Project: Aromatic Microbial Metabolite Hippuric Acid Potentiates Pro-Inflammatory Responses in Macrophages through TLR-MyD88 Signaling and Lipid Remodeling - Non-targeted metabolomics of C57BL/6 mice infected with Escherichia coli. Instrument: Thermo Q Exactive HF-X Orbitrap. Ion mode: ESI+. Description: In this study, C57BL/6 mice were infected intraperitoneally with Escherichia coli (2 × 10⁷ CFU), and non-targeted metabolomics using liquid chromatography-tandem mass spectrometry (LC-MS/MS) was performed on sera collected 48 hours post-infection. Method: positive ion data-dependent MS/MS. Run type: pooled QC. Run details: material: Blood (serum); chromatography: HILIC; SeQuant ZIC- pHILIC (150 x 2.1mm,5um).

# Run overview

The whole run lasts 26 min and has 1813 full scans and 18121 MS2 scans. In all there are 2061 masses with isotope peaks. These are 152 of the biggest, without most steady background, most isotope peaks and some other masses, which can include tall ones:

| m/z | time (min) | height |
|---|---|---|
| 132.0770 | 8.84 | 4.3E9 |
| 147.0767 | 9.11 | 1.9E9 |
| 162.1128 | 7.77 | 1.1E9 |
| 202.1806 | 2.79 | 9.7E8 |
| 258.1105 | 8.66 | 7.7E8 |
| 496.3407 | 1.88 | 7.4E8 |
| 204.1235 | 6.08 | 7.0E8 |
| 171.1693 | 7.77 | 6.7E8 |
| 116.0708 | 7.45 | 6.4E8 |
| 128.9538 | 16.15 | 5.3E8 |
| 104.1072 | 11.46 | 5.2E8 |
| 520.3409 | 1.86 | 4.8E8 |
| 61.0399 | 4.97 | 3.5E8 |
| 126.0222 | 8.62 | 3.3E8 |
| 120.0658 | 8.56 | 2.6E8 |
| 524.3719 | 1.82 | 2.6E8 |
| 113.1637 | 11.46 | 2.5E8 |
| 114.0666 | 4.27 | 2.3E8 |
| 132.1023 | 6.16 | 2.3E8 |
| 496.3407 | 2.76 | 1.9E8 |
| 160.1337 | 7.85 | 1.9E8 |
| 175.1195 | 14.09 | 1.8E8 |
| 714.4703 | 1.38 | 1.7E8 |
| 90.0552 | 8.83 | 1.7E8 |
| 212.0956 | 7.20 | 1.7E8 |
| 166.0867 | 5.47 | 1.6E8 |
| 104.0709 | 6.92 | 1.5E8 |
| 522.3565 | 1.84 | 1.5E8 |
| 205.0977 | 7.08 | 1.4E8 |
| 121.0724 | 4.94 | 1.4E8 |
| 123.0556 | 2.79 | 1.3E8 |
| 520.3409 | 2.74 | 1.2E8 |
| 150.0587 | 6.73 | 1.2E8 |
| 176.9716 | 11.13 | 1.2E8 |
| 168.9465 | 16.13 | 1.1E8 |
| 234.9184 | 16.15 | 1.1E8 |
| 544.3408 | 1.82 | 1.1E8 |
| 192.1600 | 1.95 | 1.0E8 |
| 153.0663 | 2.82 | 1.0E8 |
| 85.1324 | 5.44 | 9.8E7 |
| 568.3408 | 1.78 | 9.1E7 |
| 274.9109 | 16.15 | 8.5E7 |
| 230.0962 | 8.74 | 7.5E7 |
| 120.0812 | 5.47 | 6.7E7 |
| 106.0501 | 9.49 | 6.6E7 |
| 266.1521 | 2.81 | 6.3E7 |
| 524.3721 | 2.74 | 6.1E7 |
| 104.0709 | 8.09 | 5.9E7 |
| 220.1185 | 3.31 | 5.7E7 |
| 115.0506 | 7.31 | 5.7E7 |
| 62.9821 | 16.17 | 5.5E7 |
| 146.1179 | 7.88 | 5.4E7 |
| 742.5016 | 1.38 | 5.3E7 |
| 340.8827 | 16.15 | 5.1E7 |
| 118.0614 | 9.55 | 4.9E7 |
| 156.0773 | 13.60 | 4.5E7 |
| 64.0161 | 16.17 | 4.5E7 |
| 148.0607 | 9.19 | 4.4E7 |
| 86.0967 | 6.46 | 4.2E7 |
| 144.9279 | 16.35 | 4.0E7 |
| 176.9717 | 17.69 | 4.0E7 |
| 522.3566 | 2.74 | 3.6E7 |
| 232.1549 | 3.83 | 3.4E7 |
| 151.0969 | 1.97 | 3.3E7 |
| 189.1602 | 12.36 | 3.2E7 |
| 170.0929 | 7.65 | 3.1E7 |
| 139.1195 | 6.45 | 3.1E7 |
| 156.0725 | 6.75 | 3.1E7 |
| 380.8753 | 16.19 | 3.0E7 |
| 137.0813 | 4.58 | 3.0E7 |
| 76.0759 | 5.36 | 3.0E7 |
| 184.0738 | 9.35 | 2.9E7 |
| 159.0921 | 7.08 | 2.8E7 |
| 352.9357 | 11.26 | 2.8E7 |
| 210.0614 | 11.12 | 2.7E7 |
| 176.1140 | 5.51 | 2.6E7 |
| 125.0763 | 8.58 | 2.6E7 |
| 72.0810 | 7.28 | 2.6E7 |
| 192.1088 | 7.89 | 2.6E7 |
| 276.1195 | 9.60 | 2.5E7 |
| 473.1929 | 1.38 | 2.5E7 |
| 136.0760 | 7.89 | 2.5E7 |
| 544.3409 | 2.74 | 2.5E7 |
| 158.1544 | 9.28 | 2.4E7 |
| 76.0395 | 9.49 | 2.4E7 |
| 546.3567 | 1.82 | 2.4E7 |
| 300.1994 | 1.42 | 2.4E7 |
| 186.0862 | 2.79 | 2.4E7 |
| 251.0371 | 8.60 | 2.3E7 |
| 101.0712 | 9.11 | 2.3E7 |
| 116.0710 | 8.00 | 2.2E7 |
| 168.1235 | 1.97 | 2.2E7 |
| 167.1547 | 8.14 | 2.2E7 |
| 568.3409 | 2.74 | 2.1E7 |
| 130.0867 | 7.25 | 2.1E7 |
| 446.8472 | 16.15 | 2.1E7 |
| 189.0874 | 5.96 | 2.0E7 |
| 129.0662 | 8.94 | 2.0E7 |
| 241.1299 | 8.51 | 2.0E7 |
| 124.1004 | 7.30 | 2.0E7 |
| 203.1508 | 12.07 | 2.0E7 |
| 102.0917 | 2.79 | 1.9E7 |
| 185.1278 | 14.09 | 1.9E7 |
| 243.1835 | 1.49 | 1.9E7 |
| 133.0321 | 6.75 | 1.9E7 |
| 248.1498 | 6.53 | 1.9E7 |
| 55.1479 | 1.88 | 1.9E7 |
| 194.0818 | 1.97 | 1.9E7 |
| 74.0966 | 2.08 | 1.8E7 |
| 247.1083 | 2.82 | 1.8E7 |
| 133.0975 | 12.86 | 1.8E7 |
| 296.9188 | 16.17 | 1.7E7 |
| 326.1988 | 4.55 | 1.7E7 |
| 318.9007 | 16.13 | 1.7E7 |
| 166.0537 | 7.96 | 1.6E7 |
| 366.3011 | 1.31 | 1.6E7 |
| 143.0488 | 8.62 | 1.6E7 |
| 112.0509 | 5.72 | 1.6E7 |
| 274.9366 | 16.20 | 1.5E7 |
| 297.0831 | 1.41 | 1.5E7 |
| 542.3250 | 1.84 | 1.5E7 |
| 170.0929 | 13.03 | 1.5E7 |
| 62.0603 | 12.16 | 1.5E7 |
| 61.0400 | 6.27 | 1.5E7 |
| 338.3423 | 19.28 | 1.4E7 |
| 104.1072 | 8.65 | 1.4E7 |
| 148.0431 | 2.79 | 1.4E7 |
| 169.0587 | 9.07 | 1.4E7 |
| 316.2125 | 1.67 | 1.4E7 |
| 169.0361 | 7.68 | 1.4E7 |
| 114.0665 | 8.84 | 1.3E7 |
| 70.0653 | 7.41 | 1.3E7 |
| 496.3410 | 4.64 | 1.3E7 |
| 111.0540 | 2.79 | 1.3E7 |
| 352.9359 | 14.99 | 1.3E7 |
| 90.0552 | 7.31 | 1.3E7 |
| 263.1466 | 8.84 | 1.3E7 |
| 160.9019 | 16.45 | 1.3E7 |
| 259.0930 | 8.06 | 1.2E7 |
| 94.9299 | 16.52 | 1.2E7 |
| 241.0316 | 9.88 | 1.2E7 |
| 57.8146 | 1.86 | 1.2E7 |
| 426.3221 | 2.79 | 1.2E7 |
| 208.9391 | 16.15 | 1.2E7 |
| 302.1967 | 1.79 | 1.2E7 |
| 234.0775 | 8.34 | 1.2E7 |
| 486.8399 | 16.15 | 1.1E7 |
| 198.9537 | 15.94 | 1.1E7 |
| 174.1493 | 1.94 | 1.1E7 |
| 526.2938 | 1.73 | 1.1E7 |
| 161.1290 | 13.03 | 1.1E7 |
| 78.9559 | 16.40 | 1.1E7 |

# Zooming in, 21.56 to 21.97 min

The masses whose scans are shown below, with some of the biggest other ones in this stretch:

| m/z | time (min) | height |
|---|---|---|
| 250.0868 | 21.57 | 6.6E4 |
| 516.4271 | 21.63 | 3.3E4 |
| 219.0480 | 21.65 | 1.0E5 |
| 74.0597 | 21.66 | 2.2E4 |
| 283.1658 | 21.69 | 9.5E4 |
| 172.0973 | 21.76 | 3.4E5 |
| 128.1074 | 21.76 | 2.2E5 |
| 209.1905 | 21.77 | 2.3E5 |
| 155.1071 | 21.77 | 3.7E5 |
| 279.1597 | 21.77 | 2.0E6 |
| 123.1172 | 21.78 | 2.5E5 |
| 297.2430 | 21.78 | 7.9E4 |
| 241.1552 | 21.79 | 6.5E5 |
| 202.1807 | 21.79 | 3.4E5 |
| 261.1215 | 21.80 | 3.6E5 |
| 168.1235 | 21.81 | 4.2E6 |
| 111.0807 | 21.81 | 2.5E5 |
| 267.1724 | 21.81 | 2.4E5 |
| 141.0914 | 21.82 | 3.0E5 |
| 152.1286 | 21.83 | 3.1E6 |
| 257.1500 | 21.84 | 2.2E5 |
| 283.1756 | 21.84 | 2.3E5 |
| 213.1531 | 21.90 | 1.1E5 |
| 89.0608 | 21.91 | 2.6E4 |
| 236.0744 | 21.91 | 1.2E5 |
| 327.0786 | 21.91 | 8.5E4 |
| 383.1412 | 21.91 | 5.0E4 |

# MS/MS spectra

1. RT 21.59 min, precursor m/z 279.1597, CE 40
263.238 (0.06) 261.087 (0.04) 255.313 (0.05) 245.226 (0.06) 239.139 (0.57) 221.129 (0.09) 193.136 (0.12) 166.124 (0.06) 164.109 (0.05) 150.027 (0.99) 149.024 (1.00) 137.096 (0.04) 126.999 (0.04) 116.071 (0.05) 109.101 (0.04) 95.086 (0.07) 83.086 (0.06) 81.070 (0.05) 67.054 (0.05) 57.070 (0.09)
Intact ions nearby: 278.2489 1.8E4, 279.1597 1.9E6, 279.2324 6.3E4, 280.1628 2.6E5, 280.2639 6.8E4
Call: Ion C16H23O4+, likely [M+H]+ of C16H22O4; structure open. Much of the strong signal is not assigned to this ion.

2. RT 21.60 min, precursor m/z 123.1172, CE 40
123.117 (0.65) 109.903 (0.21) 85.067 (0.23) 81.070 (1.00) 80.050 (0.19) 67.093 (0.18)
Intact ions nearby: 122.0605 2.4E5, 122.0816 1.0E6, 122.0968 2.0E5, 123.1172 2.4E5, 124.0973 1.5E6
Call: Ion formula probably C9H15+. (p = 0.82) The spectrum may be mixed.
Peak formulas, by exact mass:
- 123.117 = precursor
- 81.070 = C6H9+ (C3H6 lost)

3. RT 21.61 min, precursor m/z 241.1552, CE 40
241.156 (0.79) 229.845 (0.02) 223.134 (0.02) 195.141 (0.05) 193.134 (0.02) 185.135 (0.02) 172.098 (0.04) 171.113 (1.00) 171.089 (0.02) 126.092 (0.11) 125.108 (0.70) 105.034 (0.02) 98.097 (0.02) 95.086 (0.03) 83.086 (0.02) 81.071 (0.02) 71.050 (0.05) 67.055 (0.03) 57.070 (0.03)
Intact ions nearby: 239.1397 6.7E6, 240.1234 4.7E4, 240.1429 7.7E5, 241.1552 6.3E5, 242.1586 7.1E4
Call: Ion formula C12H21N2O3+; adduct and structure open. (p = 0.91). Likely class: Carboxylic acids and derivatives.
Peak formulas, by exact mass:
- 241.156 = precursor
- 172.098 = C8H14NO3+ (C4H7N lost)
- 171.113 = C8H15N2O2+ (C4H6O lost)
- 126.092 = C7H12NO+
- 125.108 = C7H13N2+
- 71.050 = C4H7O+

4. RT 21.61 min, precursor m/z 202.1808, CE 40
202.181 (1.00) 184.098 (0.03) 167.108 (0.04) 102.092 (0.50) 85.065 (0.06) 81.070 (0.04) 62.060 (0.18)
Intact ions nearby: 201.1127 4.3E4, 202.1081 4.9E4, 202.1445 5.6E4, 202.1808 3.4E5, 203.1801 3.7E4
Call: [M+H]+ of C11H23NO2; a weak lead is 4-Hydroxy-1-(2-hydroxyethyl)-2,2,6,6-tetramethylpiperidine, CC1(C)CC(O)CC(C)(C)N1CCO or something close to it. (p = 0.52). Likely class: Piperidines.
Possible structures for C11H23NO2 [M+H]+ (probability):
- 39% 4-Hydroxy-1-(2-hydroxyethyl)-2,2,6,6-tetramethylpiperidine, CC1(C)CC(O)CC(C)(C)N1CCO
- 4% 1-(2-hydroxyethyl)-2,2,5,6-tetramethylpiperidin-4-ol, CC1C(O)CC(C)(C)N(CCO)C1C
- 4% 1-(2-hydroxyethyl)-2,2,5,5-tetramethylpiperidin-4-ol, CC1(C)CN(CCO)C(C)(C)CC1O
- 53% not listed
Peak formulas, by exact mass:
- 202.181 = precursor
- 102.092 = C5H12NO+
- 85.065 = C5H9O+
- 81.070 = C6H9+
- 62.060 = C2H8NO+

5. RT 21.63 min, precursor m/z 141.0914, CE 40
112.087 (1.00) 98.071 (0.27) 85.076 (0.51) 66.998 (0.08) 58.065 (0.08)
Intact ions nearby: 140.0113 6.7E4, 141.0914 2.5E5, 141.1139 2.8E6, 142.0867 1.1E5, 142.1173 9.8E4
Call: Ion C8H13O2+, likely [M+H]+ of C8H12O2; structure open. The spectrum may be mixed.

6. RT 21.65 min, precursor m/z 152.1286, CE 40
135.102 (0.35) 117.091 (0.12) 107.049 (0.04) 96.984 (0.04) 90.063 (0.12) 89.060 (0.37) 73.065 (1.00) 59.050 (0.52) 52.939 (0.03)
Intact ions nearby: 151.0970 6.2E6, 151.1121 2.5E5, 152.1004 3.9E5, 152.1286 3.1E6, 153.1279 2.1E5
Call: Ion C6H18NO3+, likely [M+NH4]+ of C6H14O3; structure open. (p = 0.96). Likely class: Organooxygen compounds.
Possible structures for C6H14O3 [M+NH4]+ (probability):
- 60% 2-(2-Ethoxyethoxy)ethanol, CCOCCOCCO
- 40% not listed
Peak formulas, by exact mass:
- 135.102 = C6H15O3+ (NH3 lost)
- 117.091 = C6H13O2+ (H2O + NH3 lost)
- 89.060 = C4H9O2+
- 73.065 = C4H9O+
- 59.050 = C3H7O+

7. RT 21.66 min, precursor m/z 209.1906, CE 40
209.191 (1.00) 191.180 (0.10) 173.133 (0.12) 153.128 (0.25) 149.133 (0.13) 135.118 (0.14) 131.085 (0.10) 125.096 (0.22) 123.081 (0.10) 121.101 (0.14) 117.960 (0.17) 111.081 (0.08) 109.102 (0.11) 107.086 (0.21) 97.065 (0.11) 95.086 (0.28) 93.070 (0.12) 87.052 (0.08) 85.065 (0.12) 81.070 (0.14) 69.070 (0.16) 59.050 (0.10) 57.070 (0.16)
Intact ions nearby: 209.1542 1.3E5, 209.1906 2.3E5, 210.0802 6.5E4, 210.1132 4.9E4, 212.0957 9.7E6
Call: Ion formula C14H25O+; adduct and structure open. (p = 1.00).
Peak formulas, by exact mass:
- 209.191 = precursor
- 191.180 = C14H23+ (H2O lost)
- 153.128 = C10H17O+ (C4H8 lost)
- 149.133 = C11H17+ (C3H8O lost)
- 135.118 = C10H15+ (C4H10O lost)
- 125.096 = C8H13O+ (C6H12 lost)
- 123.081 = C8H11O+ (C6H14 lost)
- 121.101 = C9H13+ (C5H12O lost)
- 111.081 = C7H11O+ (C7H14 lost)
- 109.102 = C8H13+
- 107.086 = C8H11+
- 97.065 = C6H9O+
- 95.086 = C7H11+
- 93.070 = C7H9+
- 85.065 = C5H9O+
- 81.070 = C6H9+
- 69.070 = C5H9+
- 59.050 = C3H7O+
- 57.070 = C4H9+

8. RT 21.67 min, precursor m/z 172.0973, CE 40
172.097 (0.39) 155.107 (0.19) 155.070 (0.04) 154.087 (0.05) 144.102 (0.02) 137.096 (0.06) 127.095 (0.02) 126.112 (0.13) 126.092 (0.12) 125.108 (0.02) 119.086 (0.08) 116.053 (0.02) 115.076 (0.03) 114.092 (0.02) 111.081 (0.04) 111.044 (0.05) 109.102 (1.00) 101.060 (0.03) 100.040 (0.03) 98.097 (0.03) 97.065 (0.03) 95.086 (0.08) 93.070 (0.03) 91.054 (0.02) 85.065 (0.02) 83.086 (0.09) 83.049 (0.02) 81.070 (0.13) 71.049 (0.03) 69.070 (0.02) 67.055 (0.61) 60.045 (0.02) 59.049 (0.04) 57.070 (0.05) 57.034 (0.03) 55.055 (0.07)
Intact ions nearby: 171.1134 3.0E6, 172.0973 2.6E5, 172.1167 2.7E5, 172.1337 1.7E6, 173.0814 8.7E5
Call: Ion formula C8H14NO3+; adduct and structure open. The spectrum may be mixed.

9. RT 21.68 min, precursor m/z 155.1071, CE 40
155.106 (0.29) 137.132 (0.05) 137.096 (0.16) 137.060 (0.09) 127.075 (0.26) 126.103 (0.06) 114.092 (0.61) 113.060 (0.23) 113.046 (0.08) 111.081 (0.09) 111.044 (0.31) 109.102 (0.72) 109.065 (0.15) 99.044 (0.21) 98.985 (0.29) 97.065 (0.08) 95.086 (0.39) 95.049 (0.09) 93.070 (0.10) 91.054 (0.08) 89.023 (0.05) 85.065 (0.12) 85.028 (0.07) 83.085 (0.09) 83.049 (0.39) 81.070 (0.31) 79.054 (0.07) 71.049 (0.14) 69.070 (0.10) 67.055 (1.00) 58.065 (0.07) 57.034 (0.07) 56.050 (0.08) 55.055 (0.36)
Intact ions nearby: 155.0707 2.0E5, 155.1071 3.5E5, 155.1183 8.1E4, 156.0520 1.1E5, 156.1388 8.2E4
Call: Ion C9H15O2+, likely [M+H]+ of C9H14O2; structure open. (p = 0.80) The spectrum may be mixed.
Peak formulas, by exact mass:
- 155.106 = precursor
- 137.096 = C9H13O+ (H2O lost)
- 127.075 = C7H11O2+ (C2H4 lost)
- 113.060 = C6H9O2+ (C3H6 lost)
- 111.081 = C7H11O+ (C2H4O lost)
- 111.044 = C6H7O2+ (C3H8 lost)
- 109.102 = C8H13+ (CH2O2 lost)
- 109.065 = C7H9O+ (C2H6O lost)
- 99.044 = C5H7O2+ (C4H8 lost)
- 97.065 = C6H9O+ (C3H6O lost)
- 95.086 = C7H11+ (C2H4O2 lost)
- 95.049 = C6H7O+ (C3H8O lost)
- 93.070 = C7H9+ (C2H6O2 lost)
- 91.054 = C7H7+
- 85.065 = C5H9O+ (C4H6O lost)
- 85.028 = C4H5O2+ (C5H10 lost)
- 83.085 = C6H11+ (C3H4O2 lost)
- 83.049 = C5H7O+ (C4H8O lost)
- 81.070 = C6H9+ (C3H6O2 lost)
- 79.054 = C6H7+ (C3H8O2 lost)
- 71.049 = C4H7O+ (C5H8O lost)
- 69.070 = C5H9+ (C4H6O2 lost)
- 67.055 = C5H7+ (C4H8O2 lost)
- 57.034 = C3H5O+ (C6H10O lost)
- 55.055 = C4H7+

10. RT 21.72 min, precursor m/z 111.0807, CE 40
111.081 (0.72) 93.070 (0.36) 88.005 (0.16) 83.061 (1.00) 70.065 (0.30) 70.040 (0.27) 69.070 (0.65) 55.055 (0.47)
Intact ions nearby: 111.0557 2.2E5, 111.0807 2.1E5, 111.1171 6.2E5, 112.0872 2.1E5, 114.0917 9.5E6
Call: Neutral losses: H2O to 93.070, C2H2O to 69.070. Low-mass fragments fit 93.070 C7H9+, 83.061 C4H7N2+, 70.065 C4H8N+, 70.040 C2H4N3+, 69.070 C5H9+, 55.055 C4H7+. Commonly read as 70.065 (proline immonium), though other structures fit. Formula: undetermined. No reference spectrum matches. The spectrum may be mixed.

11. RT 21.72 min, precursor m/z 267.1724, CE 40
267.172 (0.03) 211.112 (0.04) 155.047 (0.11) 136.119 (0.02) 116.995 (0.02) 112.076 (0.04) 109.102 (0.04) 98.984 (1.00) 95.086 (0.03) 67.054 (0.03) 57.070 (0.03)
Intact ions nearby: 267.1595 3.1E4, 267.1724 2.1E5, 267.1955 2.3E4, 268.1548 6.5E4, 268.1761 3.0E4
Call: Tributyl phosphate, CCCCOP(=O)(OCCCC)OCCCC; C12H27O4P, [M+H]+. No standard was run. (p = 0.90). Likely class: Organic phosphoric acids and derivatives.
Possible structures for C12H27O4P [M+H]+ (probability):
- 90% Tributyl phosphate, CCCCOP(=O)(OCCCC)OCCCC
- 10% not listed
Peak formulas, by exact mass:
- 267.172 = precursor
- 155.047 = C4H12O4P+
- 98.984 = H4O4P+

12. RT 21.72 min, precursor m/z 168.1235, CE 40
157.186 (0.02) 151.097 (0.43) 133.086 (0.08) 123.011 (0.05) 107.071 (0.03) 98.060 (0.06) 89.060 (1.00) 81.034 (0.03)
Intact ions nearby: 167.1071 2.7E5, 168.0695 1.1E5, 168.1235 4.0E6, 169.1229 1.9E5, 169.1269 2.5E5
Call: [M+NH4]+ of C6H14O4; a weak lead is Triethylene glycol, OCCOCCOCCO or something close to it. (p = 0.52). Likely class: Organooxygen compounds.
Possible structures for C6H14O4 [M+NH4]+ (probability):
- 49% Triethylene glycol, OCCOCCOCCO
- 51% not listed
Peak formulas, by exact mass:
- 151.097 = C6H15O4+ (NH3 lost)
- 133.086 = C6H13O3+ (H2O + NH3 lost)
- 89.060 = C4H9O2+

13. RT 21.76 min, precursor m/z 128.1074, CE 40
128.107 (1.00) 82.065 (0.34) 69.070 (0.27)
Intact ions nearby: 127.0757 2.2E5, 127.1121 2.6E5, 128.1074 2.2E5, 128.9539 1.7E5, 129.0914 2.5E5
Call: Ion formula C7H14NO+; adduct and structure open. Another ion of the same compound would help confirm this. (p = 0.92).
Peak formulas, by exact mass:
- 128.107 = precursor
- 69.070 = C5H9+ (C2H5NO lost)

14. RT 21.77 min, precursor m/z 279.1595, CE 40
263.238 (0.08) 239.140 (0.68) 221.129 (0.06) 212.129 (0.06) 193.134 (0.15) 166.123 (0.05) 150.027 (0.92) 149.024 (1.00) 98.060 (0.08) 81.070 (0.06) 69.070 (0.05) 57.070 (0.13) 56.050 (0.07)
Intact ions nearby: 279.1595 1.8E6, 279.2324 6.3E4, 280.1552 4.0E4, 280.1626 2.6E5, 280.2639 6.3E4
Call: Ion C16H23O4+, likely [M+H]+ of C16H22O4; structure open. Much of the strong signal is not assigned to this ion.

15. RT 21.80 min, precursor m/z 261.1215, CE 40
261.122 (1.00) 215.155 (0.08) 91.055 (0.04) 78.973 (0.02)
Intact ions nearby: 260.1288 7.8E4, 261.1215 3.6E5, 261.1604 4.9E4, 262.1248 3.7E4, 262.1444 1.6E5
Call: Ion formula probably C12H18N2NaO3+. A better scan would help confirm this.

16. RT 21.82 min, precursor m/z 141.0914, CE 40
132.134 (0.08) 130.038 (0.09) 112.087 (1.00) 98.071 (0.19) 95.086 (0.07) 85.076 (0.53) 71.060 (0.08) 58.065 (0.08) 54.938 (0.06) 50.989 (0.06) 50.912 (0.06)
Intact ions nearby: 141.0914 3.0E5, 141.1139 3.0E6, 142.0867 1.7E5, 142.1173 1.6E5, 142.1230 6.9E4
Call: Ion C8H13O2+, likely [M+H]+ of C8H12O2; structure open. The spectrum may be mixed.

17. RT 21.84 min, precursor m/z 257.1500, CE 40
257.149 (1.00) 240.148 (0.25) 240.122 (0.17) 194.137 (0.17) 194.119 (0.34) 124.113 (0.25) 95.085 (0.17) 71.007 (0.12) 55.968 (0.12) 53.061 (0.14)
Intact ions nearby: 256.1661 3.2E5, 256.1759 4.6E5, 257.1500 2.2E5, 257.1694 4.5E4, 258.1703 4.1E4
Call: Ion formula probably C12H21N2O4+. (p = 0.80).
Peak formulas, by exact mass:
- 257.149 = precursor
- 240.148 = C12H20N2O3+•
- 194.119 = C11H16NO2+ (CH5NO2 lost)
- 124.113 = C8H14N+
- 95.085 = C7H11+

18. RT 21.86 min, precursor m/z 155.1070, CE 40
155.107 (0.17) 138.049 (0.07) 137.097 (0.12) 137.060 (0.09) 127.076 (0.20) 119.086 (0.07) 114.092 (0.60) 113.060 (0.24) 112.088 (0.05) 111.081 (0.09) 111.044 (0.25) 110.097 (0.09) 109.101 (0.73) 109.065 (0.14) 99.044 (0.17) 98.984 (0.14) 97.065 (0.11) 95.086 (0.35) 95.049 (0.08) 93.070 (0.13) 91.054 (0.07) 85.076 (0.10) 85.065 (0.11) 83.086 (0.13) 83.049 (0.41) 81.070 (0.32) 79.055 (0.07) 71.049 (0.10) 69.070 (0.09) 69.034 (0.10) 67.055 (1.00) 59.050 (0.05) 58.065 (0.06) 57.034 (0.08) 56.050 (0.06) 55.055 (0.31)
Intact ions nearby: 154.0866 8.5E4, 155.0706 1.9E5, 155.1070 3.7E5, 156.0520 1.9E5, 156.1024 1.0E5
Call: Ion C9H15O2+, likely [M+H]+ of C9H14O2; structure open. (p = 0.90).
Peak formulas, by exact mass:
- 155.107 = precursor
- 137.097 = C9H13O+ (H2O lost)
- 127.076 = C7H11O2+ (C2H4 lost)
- 119.086 = C9H11+ (2 H2O lost)
- 113.060 = C6H9O2+ (C3H6 lost)
- 111.081 = C7H11O+ (C2H4O lost)
- 111.044 = C6H7O2+ (C3H8 lost)
- 109.101 = C8H13+ (CH2O2 lost)
- 109.065 = C7H9O+ (C2H6O lost)
- 99.044 = C5H7O2+ (C4H8 lost)
- 97.065 = C6H9O+ (C3H6O lost)
- 95.086 = C7H11+ (C2H4O2 lost)
- 95.049 = C6H7O+ (C3H8O lost)
- 93.070 = C7H9+ (C2H6O2 lost)
- 91.054 = C7H7+
- 85.065 = C5H9O+ (C4H6O lost)
- 83.086 = C6H11+ (C3H4O2 lost)
- 83.049 = C5H7O+ (C4H8O lost)
- 81.070 = C6H9+ (C3H6O2 lost)
- 79.055 = C6H7+ (C3H8O2 lost)
- 71.049 = C4H7O+ (C5H8O lost)
- 69.070 = C5H9+ (C4H6O2 lost)
- 69.034 = C4H5O+ (C5H10O lost)
- 67.055 = C5H7+ (C4H8O2 lost)
- 59.050 = C3H7O+ (C6H8O lost)
- 57.034 = C3H5O+ (C6H10O lost)
- 55.055 = C4H7+

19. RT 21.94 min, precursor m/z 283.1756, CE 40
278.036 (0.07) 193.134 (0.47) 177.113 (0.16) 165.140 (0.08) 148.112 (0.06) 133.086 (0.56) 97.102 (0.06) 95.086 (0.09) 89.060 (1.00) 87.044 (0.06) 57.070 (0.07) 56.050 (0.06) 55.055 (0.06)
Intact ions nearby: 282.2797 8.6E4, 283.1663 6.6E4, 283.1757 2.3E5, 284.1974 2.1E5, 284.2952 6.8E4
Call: [M+H]+ of C12H26O7; probably Hexaethylene glycol, OCCOCCOCCOCCOCCOCCO or a near isomer. (p = 0.76). Likely class: Organooxygen compounds.
Possible structures for C12H26O7 [M+H]+ (probability):
- 39% Hexaethylene glycol, OCCOCCOCCOCCOCCOCCO
- 61% not listed
Peak formulas, by exact mass:
- 177.113 = C8H17O4+
- 133.086 = C6H13O3+
- 97.102 = C7H13+
- 95.086 = C7H11+
- 89.060 = C4H9O2+
- 87.044 = C4H7O2+
- 57.070 = C4H9+
- 55.055 = C4H7+

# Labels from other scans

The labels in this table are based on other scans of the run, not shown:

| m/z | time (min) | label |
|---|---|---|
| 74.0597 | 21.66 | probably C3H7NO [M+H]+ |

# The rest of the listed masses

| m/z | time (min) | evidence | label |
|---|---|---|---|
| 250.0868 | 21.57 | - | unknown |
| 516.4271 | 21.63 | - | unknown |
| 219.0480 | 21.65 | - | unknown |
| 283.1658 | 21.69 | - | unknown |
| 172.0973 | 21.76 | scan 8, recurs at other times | probably C8H14NO3+ (the spectrum may be mixed) (perhaps background, or a peak's tail) |
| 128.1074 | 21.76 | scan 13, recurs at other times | probably C7H14NO+ (perhaps background, or a peak's tail) |
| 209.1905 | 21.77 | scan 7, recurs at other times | C14H25O+ (perhaps background, or a peak's tail) |
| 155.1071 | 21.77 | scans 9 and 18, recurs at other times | probably C9H14O2 [M+H]+ (the spectrum may be mixed) (perhaps background, or a peak's tail) |
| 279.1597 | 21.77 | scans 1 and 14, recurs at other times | probably C16H22O4 [M+H]+ (the spectrum may be mixed) (perhaps background, or a peak's tail) |
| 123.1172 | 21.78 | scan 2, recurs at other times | tentatively C9H15+ (the spectrum may be mixed) (perhaps background, or a peak's tail) |
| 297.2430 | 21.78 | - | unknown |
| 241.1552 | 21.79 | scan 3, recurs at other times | C12H21N2O3+ (perhaps background, or a peak's tail) |
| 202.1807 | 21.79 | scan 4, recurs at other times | tentatively 4-Hydroxy-1-(2-hydroxyethyl)-2,2,6,6-tetramethylpiperidine or an isomer, C11H23NO2 [M+H]+, usually a lab contaminant (perhaps background, or a peak's tail) |
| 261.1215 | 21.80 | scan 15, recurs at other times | tentatively C12H18N2NaO3+ (perhaps background, or a peak's tail) |
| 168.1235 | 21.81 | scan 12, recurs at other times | tentatively Triethylene glycol or an isomer, C6H14O4 [M+NH4]+, usually a lab contaminant (perhaps background, or a peak's tail) |
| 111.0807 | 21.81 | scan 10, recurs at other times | unknown (perhaps background, or a peak's tail) |
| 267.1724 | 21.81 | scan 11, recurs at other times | Tributyl phosphate, C12H27O4P [M+H]+, usually a lab contaminant (perhaps background, or a peak's tail) |
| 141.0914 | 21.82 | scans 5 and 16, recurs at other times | probably C8H12O2 [M+H]+ (the spectrum may be mixed) (perhaps background, or a peak's tail) |
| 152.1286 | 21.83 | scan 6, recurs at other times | probably C6H14O3 [M+NH4]+ (perhaps background, or a peak's tail) |
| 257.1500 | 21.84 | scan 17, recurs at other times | tentatively C12H21N2O4+ (perhaps background, or a peak's tail) |
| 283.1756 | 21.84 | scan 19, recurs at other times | likely Hexaethylene glycol or an isomer, C12H26O7 [M+H]+, usually a lab contaminant (perhaps background, or a peak's tail) |
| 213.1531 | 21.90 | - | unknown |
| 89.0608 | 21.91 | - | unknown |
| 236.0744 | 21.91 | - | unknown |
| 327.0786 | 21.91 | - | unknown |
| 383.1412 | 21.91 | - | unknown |